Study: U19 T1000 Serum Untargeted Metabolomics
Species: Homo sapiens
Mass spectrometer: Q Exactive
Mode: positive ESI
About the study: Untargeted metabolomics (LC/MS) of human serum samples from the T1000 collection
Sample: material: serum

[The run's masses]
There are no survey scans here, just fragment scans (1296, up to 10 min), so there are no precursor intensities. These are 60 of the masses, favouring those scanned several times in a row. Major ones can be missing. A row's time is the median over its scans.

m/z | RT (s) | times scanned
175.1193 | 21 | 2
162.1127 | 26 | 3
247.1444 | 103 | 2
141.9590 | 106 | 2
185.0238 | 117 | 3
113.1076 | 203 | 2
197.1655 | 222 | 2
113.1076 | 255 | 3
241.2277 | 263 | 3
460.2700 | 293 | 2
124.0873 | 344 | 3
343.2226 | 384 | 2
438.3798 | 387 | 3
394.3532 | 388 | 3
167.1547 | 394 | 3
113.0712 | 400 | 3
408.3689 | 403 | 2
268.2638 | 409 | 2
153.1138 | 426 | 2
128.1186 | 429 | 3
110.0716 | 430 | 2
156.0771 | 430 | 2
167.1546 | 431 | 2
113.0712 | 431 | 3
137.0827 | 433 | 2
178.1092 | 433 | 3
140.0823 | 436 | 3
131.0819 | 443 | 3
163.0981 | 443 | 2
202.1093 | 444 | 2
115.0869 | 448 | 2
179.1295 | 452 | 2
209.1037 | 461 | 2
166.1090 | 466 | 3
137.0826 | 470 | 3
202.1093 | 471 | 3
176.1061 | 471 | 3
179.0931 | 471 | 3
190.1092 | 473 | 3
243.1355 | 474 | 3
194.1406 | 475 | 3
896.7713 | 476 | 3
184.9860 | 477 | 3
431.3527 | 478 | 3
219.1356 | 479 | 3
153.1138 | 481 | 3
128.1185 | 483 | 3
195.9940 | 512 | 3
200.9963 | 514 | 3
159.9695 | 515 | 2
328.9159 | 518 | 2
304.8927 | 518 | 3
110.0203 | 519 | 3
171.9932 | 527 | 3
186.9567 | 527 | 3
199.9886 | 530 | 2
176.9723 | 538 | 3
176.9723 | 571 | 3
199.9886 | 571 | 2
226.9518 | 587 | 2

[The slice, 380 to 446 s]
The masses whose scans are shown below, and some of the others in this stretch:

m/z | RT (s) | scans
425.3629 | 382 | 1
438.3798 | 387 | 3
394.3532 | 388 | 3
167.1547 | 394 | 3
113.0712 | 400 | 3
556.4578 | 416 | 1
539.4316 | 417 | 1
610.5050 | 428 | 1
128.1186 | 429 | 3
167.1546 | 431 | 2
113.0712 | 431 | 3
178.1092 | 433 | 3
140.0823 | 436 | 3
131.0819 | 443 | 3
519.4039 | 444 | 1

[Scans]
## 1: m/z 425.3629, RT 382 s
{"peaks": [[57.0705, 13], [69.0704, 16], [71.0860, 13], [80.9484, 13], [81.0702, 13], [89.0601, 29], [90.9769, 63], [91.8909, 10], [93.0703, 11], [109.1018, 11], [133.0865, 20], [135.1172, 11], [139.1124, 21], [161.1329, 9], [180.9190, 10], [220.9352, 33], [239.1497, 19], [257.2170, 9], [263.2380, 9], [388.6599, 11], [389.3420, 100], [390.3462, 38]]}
Ion C26H49O4+, likely [M+H]+ of C26H48O4; structure open. Confidence 0.72.
Ranked candidates for C26H48O4 [M+H]+: 7% DINCH, CC(C)CCCCCCOC(=O)C1CCCCC1C(=O)OCCCCCCC(C)C; 93% other
Fragment ions: 57.0705 C4H9+; 69.0704 C5H9+; 71.0860 C5H11+; 81.0702 C6H9+; 93.0703 C7H9+; 109.1018 C8H13+; 135.1172 C10H15+; 139.1124 C9H15O+; 161.1329 C12H17+; 263.2380 C18H31O+; 389.3420 C26H45O2+

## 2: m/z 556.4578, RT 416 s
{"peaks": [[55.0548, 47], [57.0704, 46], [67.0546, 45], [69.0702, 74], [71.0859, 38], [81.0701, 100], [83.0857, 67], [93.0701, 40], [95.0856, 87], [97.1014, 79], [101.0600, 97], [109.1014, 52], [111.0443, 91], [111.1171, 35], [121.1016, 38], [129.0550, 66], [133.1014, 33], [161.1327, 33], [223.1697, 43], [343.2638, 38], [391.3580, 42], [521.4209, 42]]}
Ion C32H62NO6+, likely [M+NH4]+ of C32H58O6; structure open. Confidence 0.75.
Fragment ions: 55.0548 C4H7+; 57.0704 C4H9+; 67.0546 C5H7+; 69.0702 C5H9+; 71.0859 C5H11+; 81.0701 C6H9+; 83.0857 C6H11+; 93.0701 C7H9+; 95.0856 C7H11+; 97.1014 C7H13+; 101.0600 C5H9O2+; 109.1014 C8H13+; 111.0443 C6H7O2+; 111.1171 C8H15+; 121.1016 C9H13+; 129.0550 C6H9O3+; 133.1014 C10H13+; 161.1327 C12H17+; 223.1697 C14H23O2+; 391.3580 C26H47O2+; 521.4209 C32H57O5+

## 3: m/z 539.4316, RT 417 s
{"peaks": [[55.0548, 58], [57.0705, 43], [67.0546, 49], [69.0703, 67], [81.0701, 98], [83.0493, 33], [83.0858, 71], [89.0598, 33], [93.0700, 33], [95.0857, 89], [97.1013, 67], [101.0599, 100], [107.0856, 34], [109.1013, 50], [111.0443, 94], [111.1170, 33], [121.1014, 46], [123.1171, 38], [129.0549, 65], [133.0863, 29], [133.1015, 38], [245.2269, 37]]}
Elutes with scan 2, and the two masses fit one molecule, C32H58O6, as [M+NH4]+ there and [M+H]+ here. So this ion is probably C32H59O6+.
Fragment ions: 55.0548 C4H7+; 57.0705 C4H9+; 67.0546 C5H7+; 69.0703 C5H9+; 81.0701 C6H9+; 83.0493 C5H7O+; 83.0858 C6H11+; 93.0700 C7H9+; 95.0857 C7H11+; 97.1013 C7H13+; 101.0599 C5H9O2+; 107.0856 C8H11+; 109.1013 C8H13+; 111.0443 C6H7O2+; 111.1170 C8H15+; 121.1014 C9H13+; 123.1171 C9H15+; 129.0549 C6H9O3+; 133.1015 C10H13+; 245.2269 C18H29+

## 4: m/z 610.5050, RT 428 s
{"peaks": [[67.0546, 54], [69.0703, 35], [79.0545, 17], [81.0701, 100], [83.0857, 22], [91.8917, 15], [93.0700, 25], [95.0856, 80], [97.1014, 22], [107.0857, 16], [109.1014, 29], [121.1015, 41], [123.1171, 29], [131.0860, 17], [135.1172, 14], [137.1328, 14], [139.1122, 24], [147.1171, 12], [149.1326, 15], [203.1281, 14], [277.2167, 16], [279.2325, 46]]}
Tentatively the lipid FA 36:4;O4 (C36H64O6, [M+NH4]+). Confidence 0.51.
Fragment ions: 67.0546 C5H7+; 69.0703 C5H9+; 79.0545 C6H7+; 81.0701 C6H9+; 83.0857 C6H11+; 93.0700 C7H9+; 95.0856 C7H11+; 97.1014 C7H13+; 107.0857 C8H11+; 109.1014 C8H13+; 121.1015 C9H13+; 123.1171 C9H15+; 131.0860 C10H11+; 135.1172 C10H15+; 137.1328 C10H17+; 139.1122 C9H15O+; 147.1171 C11H15+; 149.1326 C11H17+; 203.1281 C10H19O4+; 277.2167 C18H29O2+; 279.2325 C18H31O2+

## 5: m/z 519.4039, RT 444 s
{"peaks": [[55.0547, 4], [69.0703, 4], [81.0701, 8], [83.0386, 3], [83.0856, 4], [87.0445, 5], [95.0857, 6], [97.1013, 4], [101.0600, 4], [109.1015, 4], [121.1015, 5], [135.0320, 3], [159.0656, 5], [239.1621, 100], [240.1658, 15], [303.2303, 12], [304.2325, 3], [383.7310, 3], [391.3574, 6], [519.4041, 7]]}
Small ions: 159.0656 C7H11O4+, 95.0857 C7H11+, 81.0701 C6H9+. No formula scored well. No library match.

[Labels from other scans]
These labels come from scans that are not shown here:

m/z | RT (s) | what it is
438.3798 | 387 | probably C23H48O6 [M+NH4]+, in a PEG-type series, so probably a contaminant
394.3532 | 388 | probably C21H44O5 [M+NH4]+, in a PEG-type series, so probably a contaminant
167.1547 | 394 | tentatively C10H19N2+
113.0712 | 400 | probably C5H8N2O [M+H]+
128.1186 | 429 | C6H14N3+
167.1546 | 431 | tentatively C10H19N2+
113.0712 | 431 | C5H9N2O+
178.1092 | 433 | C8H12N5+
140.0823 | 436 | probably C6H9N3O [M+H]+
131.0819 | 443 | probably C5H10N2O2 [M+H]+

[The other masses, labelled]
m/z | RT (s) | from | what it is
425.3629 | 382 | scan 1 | probably C26H48O4 [M+H]+
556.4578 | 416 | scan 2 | probably C32H58O6 [M+NH4]+
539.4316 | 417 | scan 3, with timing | probably [M+H]+ of the molecule that gives 556.4578 (C32H58O6)
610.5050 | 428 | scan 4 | tentatively FA 36:4;O4, C36H64O6 [M+NH4]+
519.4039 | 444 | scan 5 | unknown

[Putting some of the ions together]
- At 416 s, 2 masses probably come from one molecule, C32H58O6: 556.4578 [M+NH4]+ and 539.4316 [M+H]+.